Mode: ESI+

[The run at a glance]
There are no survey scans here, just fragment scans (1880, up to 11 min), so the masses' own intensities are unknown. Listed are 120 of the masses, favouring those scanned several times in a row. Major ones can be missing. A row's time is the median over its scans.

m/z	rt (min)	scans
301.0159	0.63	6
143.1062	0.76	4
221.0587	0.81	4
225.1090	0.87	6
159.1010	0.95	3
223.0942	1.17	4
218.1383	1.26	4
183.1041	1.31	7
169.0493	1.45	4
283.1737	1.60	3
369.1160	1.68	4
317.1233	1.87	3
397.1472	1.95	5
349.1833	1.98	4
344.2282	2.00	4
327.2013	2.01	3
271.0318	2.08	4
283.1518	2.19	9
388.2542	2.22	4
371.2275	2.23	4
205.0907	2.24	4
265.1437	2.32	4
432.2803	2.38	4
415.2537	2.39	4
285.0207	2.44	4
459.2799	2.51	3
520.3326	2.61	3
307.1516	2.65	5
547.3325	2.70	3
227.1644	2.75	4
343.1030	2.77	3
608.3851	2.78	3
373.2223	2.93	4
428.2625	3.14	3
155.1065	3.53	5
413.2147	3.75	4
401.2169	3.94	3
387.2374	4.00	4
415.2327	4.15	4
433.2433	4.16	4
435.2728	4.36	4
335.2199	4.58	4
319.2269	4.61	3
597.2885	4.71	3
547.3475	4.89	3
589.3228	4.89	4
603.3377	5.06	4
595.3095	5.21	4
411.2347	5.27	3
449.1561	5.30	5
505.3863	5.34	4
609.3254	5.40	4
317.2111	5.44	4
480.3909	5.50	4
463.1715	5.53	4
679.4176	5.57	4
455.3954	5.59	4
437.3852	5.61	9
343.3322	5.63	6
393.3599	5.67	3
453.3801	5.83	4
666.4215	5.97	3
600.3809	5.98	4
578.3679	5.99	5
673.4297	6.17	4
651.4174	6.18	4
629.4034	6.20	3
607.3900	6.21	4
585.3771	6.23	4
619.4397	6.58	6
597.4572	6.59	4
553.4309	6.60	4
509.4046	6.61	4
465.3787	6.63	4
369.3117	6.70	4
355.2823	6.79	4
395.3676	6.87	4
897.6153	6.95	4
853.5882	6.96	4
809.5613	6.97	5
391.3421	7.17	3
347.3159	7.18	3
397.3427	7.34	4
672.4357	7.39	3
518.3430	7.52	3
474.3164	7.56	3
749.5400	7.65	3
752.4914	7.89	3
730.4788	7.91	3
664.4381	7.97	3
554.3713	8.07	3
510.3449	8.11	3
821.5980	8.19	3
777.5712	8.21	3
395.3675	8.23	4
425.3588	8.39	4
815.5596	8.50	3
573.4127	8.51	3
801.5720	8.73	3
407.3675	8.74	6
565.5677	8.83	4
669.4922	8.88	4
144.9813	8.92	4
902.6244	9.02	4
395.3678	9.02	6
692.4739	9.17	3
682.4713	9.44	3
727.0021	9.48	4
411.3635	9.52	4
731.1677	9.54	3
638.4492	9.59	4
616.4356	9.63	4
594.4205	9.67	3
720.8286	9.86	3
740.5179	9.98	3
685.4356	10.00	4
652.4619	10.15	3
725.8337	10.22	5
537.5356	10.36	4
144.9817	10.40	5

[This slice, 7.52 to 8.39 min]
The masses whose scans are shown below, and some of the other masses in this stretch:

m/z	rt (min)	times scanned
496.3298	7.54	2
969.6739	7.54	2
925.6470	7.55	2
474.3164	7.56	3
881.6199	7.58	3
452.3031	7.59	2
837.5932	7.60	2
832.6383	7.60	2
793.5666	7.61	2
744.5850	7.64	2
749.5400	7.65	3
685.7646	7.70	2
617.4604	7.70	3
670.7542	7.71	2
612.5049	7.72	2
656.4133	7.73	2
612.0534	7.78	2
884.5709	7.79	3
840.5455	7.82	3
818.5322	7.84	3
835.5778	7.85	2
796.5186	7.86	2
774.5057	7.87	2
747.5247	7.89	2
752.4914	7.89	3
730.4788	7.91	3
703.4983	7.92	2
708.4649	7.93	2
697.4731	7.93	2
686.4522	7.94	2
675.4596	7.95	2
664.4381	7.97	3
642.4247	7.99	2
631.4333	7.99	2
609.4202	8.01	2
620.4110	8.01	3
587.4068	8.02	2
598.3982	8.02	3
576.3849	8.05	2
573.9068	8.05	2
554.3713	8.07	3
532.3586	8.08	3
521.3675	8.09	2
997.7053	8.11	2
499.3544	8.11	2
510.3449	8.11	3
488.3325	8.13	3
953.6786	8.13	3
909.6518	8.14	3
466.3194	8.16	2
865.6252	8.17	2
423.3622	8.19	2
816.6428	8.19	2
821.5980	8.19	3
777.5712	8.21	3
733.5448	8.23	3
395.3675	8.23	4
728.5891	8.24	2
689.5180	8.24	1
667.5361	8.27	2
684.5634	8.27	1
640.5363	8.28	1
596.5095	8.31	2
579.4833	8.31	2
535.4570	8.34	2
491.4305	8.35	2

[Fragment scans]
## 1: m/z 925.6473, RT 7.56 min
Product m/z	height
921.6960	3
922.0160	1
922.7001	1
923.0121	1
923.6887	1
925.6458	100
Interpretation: Best ion formula, uncertain: C46H94NaO16+. Another ion of the same compound would help confirm this.

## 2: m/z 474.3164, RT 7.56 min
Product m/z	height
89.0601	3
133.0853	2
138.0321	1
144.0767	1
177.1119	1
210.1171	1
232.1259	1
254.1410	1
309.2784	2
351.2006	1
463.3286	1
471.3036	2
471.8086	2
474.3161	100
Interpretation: Fragments with one fitting formula: 144.0767 C5H10N3O2+, 89.0601 C4H9O2+. Possible markers: 89.0601 (polyethylene glycol unit). No confident formula. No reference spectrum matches.

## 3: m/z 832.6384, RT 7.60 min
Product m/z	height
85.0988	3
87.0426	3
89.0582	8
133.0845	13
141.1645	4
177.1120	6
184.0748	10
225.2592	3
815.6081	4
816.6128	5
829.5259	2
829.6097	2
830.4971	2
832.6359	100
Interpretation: Mass differences fit NH3 to 815.6081. No confident formula. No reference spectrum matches.

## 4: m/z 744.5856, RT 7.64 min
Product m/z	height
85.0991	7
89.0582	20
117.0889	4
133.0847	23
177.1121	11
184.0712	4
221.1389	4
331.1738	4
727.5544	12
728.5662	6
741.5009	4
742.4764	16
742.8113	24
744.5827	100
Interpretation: Best ion formula, uncertain: C38H82NO12+. This scan alone may not settle the call.

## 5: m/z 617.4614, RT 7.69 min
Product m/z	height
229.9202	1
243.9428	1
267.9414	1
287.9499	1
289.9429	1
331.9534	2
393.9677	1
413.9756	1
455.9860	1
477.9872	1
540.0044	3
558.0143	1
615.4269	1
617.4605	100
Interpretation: The ion is C32H66NaO9+. Another ion of the same compound would help confirm this.

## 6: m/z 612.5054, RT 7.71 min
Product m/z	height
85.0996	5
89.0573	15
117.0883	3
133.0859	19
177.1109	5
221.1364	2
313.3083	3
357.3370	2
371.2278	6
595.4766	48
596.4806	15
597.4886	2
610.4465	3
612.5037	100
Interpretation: Tentatively CCCCCCCCCCCCCCCCOCCOCCOCCOCCOCCOCCOCCOCCO or a related isomer (C32H66O9, [M+NH4]+). Confidence 0.51.
Peak formulas, by exact mass: m/z 313.3083 C20H41O2+; m/z 371.2278 C16H35O9+; m/z 595.4766 C32H67O9+ (NH3 lost); m/z 612.5037 C32H70NO9+ precursor

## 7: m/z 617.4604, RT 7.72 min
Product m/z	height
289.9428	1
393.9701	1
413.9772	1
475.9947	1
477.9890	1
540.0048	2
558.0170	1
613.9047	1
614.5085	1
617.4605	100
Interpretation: Appears at about the same time as scan 6, and together they fit one molecule, C32H66O9, as [M+NH4]+ there and [M+Na]+ here. So this ion is probably C32H66NaO9+.

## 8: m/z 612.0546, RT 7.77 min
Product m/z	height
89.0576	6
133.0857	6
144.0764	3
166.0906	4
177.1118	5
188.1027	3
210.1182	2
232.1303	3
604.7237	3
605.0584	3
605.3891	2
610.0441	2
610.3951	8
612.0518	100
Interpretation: Fragments with one fitting formula: 144.0764 C5H10N3O2+, 133.0857 C6H13O3+. Possible markers: 133.0857 (polyethylene glycol unit). No confident formula. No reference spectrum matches.

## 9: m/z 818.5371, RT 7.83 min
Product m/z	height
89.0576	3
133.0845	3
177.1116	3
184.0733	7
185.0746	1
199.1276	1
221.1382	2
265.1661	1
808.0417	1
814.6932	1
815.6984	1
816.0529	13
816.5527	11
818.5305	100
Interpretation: Best ion formula, uncertain: C46H77NO9P+. This scan alone may not settle the call.

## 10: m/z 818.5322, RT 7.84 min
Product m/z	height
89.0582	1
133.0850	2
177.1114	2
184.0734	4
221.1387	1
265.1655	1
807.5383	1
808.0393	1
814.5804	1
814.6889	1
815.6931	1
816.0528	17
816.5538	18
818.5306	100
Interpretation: Best ion formula, uncertain: C46H77NO9P+. This scan alone may not settle the call.

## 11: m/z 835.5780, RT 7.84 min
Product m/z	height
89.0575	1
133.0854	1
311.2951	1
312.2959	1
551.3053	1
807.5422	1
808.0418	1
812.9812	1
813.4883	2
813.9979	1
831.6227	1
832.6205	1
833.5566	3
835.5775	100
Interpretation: Best ion formula, uncertain: C42H84NaO14+. Another ion of the same compound would help confirm this.

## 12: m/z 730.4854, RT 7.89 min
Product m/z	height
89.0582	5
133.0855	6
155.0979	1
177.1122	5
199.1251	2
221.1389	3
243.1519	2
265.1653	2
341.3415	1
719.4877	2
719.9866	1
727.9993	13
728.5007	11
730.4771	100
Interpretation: Fragments with one fitting formula: 133.0855 C6H13O3+. Possible markers: 133.0855 (polyethylene glycol unit). No confident formula. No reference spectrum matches.

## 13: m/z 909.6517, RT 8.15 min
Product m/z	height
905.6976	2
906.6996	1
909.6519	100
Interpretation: Best ion formula, uncertain: C46H94NaO15+. Another ion of the same compound would help confirm this.

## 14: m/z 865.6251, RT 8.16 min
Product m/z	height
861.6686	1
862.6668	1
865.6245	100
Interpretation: Best ion formula, uncertain: C44H90NaO14+. Another ion of the same compound would help confirm this.

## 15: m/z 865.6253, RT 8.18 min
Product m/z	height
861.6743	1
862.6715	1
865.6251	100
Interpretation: Best ion formula, uncertain: C44H90NaO14+. Another ion of the same compound would help confirm this.

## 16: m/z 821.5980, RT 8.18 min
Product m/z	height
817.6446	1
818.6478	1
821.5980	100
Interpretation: Best ion formula, uncertain: C42H86NaO13+. Another ion of the same compound would help confirm this.

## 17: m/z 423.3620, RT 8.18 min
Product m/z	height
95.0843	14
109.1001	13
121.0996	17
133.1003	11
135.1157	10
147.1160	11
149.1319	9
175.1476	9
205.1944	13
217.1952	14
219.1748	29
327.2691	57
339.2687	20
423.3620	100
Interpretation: C30H47O+; most likely C30H46O as [M+H]+. No structure assigned. Confidence 0.85.
Peak formulas, by exact mass: m/z 109.1001 C8H13+; m/z 133.1003 C10H13+; m/z 135.1157 C10H15+; m/z 147.1160 C11H15+; m/z 149.1319 C11H17+; m/z 175.1476 C13H19+; m/z 205.1944 C15H25+; m/z 217.1952 C16H25+; m/z 219.1748 C15H23O+; m/z 327.2691 C23H35O+ (C7H12 lost); m/z 339.2687 C24H35O+ (C6H12 lost); m/z 423.3620 C30H47O+ precursor

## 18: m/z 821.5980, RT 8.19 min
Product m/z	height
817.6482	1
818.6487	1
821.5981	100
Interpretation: Best ion formula, uncertain: C42H86NaO13+. Another ion of the same compound would help confirm this.

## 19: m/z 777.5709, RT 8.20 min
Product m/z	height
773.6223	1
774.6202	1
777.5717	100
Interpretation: Best ion formula, uncertain: C40H82NaO12+. Another ion of the same compound would help confirm this.

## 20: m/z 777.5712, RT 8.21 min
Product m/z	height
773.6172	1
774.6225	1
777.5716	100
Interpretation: The ion is C40H82NaO12+. Another ion of the same compound would help confirm this.

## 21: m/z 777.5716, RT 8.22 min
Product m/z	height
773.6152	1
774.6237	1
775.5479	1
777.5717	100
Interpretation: Best ion formula, uncertain: C40H82NaO12+. Another ion of the same compound would help confirm this.

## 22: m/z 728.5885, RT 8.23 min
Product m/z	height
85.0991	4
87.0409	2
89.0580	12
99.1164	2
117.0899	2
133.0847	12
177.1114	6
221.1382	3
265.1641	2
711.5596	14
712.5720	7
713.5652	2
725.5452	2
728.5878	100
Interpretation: Tentatively CCCCCCCCCCCCCCCCCCOCCOCCOCCOCCOCCOCCOCCOCCOCCOCCO or a related isomer (C38H78O11, [M+NH4]+). Confidence 0.51. Class: Organooxygen compounds.
Candidates for C38H78O11 [M+NH4]+, with the chance of each: CCCCCCCCCCCCCCCCCCOCCOCCOCCOCCOCCOCCOCCOCCOCCOCCO, p=0.38; other, p=0.62
Peak formulas, by exact mass: m/z 99.1164 C7H15+; m/z 117.0899 C6H13O2+; m/z 265.1641 C12H25O6+; m/z 711.5596 C38H79O11+ (NH3 lost); m/z 728.5878 C38H82NO11+ precursor

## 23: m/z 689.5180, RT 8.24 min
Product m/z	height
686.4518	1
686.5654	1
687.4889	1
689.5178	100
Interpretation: The ion is C36H74NaO10+. Another ion of the same compound would help confirm this.

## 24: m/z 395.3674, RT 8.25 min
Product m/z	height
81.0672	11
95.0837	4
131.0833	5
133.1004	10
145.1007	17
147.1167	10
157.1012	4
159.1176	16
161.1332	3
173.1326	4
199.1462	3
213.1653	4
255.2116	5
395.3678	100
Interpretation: The ion is C29H47+. This scan alone may not settle the call.

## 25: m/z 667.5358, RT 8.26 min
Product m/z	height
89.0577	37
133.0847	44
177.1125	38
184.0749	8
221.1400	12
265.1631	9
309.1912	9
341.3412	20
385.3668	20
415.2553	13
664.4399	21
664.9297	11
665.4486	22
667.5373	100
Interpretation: Best ion formula, uncertain: C36H75O10+. This scan alone may not settle the call. Confidence 0.80.
Candidates for C36H74O10 [M+H]+, with the chance of each: CCCCCCCCCCCCCCCCCCOCCOCCOCCOCCOCCOCCOCCOCCOCCO, p=0.15; other, p=0.85
Peak formulas, by exact mass: m/z 265.1631 C12H25O6+; m/z 309.1912 C14H29O7+; m/z 341.3412 C22H45O2+; m/z 385.3668 C24H49O3+; m/z 667.5373 C36H75O10+ precursor

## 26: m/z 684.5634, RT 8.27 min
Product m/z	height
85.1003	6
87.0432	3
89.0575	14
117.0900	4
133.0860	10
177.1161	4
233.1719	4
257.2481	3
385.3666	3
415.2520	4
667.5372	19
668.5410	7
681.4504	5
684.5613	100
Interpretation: C36H78NO10+; most likely C36H74O10 as [M+NH4]+. No structure assigned. This scan alone may not settle the call. Confidence 0.82.
Candidates for C36H74O10 [M+NH4]+, with the chance of each: CCCCCCCCCCCCCCCCCCOCCOCCOCCOCCOCCOCCOCCOCCOCCO, p=0.34; other, p=0.66
Peak formulas, by exact mass: m/z 85.1003 C6H13+; m/z 87.0432 C4H7O2+; m/z 117.0900 C6H13O2+; m/z 257.2481 C16H33O2+; m/z 415.2520 C18H39O10+; m/z 667.5372 C36H75O10+ (NH3 lost); m/z 684.5613 C36H78NO10+ precursor

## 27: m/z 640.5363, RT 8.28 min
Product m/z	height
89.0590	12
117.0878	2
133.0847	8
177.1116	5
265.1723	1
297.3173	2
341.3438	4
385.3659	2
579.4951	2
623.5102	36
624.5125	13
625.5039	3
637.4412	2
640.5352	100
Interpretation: Best ion formula, uncertain: C34H74NO9+. This scan alone may not settle the call. Confidence 0.73.
Candidates for C34H70O9 [M+NH4]+, with the chance of each: CCCCCCCCCCCCCCCCCCOCCOCCOCCOCCOCCOCCOCCOCCO, p=0.31; other, p=0.69
Peak formulas, by exact mass: m/z 623.5102 C34H71O9+ (NH3 lost); m/z 640.5352 C34H74NO9+ precursor

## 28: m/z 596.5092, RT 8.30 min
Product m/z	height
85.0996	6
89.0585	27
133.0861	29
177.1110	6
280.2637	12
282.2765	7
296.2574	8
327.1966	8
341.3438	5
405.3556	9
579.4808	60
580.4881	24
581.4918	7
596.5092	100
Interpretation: Best ion formula, uncertain: C32H70NO8+. Confidence 0.81.
Peak formulas, by exact mass: m/z 280.2637 C18H34NO+; m/z 296.2574 C18H34NO2+; m/z 405.3556 C23H49O5+; m/z 579.4808 C32H67O8+ (NH3 lost); m/z 596.5092 C32H70NO8+ precursor

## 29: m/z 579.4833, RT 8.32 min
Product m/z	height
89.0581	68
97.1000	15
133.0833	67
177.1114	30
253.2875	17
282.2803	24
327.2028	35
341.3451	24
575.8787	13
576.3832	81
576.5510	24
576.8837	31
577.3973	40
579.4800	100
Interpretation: Best ion formula, uncertain: C32H67O8+. Much of the strong signal is not assigned to this ion.

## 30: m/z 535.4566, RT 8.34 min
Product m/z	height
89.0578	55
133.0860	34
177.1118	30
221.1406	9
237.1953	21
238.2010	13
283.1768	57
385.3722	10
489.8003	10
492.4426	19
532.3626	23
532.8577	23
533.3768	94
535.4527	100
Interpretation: Best ion formula, uncertain: C30H63O7+.

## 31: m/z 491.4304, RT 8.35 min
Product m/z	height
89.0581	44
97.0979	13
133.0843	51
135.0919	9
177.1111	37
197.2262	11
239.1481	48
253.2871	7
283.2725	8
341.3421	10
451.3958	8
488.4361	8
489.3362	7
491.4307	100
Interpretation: C28H59O6+; most likely C28H58O6 as [M+H]+. No structure assigned.

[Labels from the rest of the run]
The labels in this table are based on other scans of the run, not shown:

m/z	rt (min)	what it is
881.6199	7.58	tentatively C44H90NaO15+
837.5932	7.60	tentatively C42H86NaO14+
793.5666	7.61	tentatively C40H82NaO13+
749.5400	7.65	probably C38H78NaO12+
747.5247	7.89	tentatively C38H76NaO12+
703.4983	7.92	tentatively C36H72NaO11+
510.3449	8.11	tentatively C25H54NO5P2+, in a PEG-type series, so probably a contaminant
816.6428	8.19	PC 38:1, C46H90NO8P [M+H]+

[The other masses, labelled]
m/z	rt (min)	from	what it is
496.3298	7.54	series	probably an ethoxylated polymer, one of a series 44.026 Da apart in neutral mass
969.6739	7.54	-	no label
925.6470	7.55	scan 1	tentatively C46H94NaO16+
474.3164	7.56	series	probably an ethoxylated polymer, one of a series 44.026 Da apart in neutral mass
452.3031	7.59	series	probably an ethoxylated polymer, one of a series 44.026 Da apart in neutral mass
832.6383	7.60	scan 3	no label
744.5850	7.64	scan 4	tentatively C38H82NO12+
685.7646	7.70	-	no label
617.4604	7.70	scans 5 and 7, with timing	probably [M+Na]+ of the molecule that gives 612.5049 (tentatively CCCCCCCCCCCCCCCCOCCOCCOCCOCCOCCOCCOCCOCCO or an isomer), usually a lab contaminant
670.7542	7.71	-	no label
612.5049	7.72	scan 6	tentatively CCCCCCCCCCCCCCCCOCCOCCOCCOCCOCCOCCOCCOCCO or an isomer, C32H66O9 [M+NH4]+, usually a lab contaminant
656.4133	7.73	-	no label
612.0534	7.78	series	probably an ethoxylated polymer, one of a series 44.026 Da apart in neutral mass
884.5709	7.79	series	probably an ethoxylated polymer, one of a series 44.026 Da apart in neutral mass
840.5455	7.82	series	probably an ethoxylated polymer, one of a series 44.026 Da apart in neutral mass
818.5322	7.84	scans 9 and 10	tentatively C46H77NO9P+, in a PEG-type series, so probably a contaminant
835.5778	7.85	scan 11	tentatively C42H84NaO14+
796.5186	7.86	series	probably an ethoxylated polymer, one of a series 44.026 Da apart in neutral mass
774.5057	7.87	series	probably an ethoxylated polymer, one of a series 44.026 Da apart in neutral mass
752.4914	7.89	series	probably an ethoxylated polymer, one of a series 44.026 Da apart in neutral mass
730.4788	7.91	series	probably an ethoxylated polymer, one of a series 44.026 Da apart in neutral mass
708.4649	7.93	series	probably an ethoxylated polymer, one of a series 44.026 Da apart in neutral mass
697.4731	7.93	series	probably an ethoxylated polymer, one of a series 44.026 Da apart in neutral mass
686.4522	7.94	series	probably an ethoxylated polymer, one of a series 44.026 Da apart in neutral mass
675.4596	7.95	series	probably an ethoxylated polymer, one of a series 44.026 Da apart in neutral mass
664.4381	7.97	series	probably an ethoxylated polymer, one of a series 44.026 Da apart in neutral mass
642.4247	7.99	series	probably an ethoxylated polymer, one of a series 44.026 Da apart in neutral mass
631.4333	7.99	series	probably an ethoxylated polymer, one of a series 44.026 Da apart in neutral mass
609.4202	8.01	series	probably an ethoxylated polymer, one of a series 44.026 Da apart in neutral mass
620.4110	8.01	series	probably an ethoxylated polymer, one of a series 44.026 Da apart in neutral mass
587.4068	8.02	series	probably an ethoxylated polymer, one of a series 44.026 Da apart in neutral mass
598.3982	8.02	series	probably an ethoxylated polymer, one of a series 44.026 Da apart in neutral mass
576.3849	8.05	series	probably an ethoxylated polymer, one of a series 44.026 Da apart in neutral mass
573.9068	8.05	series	probably an ethoxylated polymer, one of a series 44.026 Da apart in neutral mass
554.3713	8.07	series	probably an ethoxylated polymer, one of a series 44.026 Da apart in neutral mass
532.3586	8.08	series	probably an ethoxylated polymer, one of a series 44.026 Da apart in neutral mass
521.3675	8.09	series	probably an ethoxylated polymer, one of a series 44.026 Da apart in neutral mass
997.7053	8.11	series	probably an ethoxylated polymer, one of a series 44.026 Da apart in neutral mass
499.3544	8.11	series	probably an ethoxylated polymer, one of a series 44.026 Da apart in neutral mass
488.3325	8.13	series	probably an ethoxylated polymer, one of a series 44.026 Da apart in neutral mass
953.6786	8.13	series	probably an ethoxylated polymer, one of a series 44.026 Da apart in neutral mass
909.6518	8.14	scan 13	tentatively C46H94NaO15+, in a PEG-type series, so probably a contaminant
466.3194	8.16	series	probably an ethoxylated polymer, one of a series 44.026 Da apart in neutral mass
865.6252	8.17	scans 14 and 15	tentatively C44H90NaO14+, in a PEG-type series, so probably a contaminant
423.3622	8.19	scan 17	probably C30H46O [M+H]+
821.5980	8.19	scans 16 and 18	tentatively C42H86NaO13+, in a PEG-type series, so probably a contaminant
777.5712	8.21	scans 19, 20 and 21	tentatively C40H82NaO12+, in a PEG-type series, so probably a contaminant
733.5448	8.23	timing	probably [M+Na]+ of the molecule that gives 728.5891 (C38H78O11), usually a lab contaminant
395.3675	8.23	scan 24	probably C29H47+
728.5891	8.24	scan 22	tentatively CCCCCCCCCCCCCCCCCCOCCOCCOCCOCCOCCOCCOCCOCCOCCOCCO or an isomer, C38H78O11 [M+NH4]+, usually a lab contaminant
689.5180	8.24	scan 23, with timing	probably [M+Na]+ of the molecule that gives 684.5634 (C36H74O10)
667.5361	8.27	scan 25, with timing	probably [M+H]+ of the molecule that gives 684.5634 (C36H74O10)
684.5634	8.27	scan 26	probably C36H74O10 [M+NH4]+
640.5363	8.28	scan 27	tentatively C34H74NO9+
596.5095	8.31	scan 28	tentatively C32H70NO8+
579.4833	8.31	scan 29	tentatively C32H67O8+ (the spectrum may be mixed)
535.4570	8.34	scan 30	tentatively C30H63O7+
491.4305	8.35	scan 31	probably C28H58O6 [M+H]+

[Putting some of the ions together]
- At 7.72 min, 2 masses probably come from one molecule, tentatively CCCCCCCCCCCCCCCCOCCOCCOCCOCCOCCOCCOCCOCCO or an isomer (C32H66O9), usually a lab contaminant: 612.5049 [M+NH4]+ and 617.4604 [M+Na]+.
- At 8.24 min, 2 masses probably come from one molecule, tentatively CCCCCCCCCCCCCCCCCCOCCOCCOCCOCCOCCOCCOCCOCCOCCOCCO or an isomer (C38H78O11), usually a lab contaminant: 728.5891 [M+NH4]+ and 733.5448 [M+Na]+.
- At 8.27 min, 3 masses probably come from one molecule, C36H74O10: 684.5634 [M+NH4]+, 667.5361 [M+H]+ and 689.5180 [M+Na]+.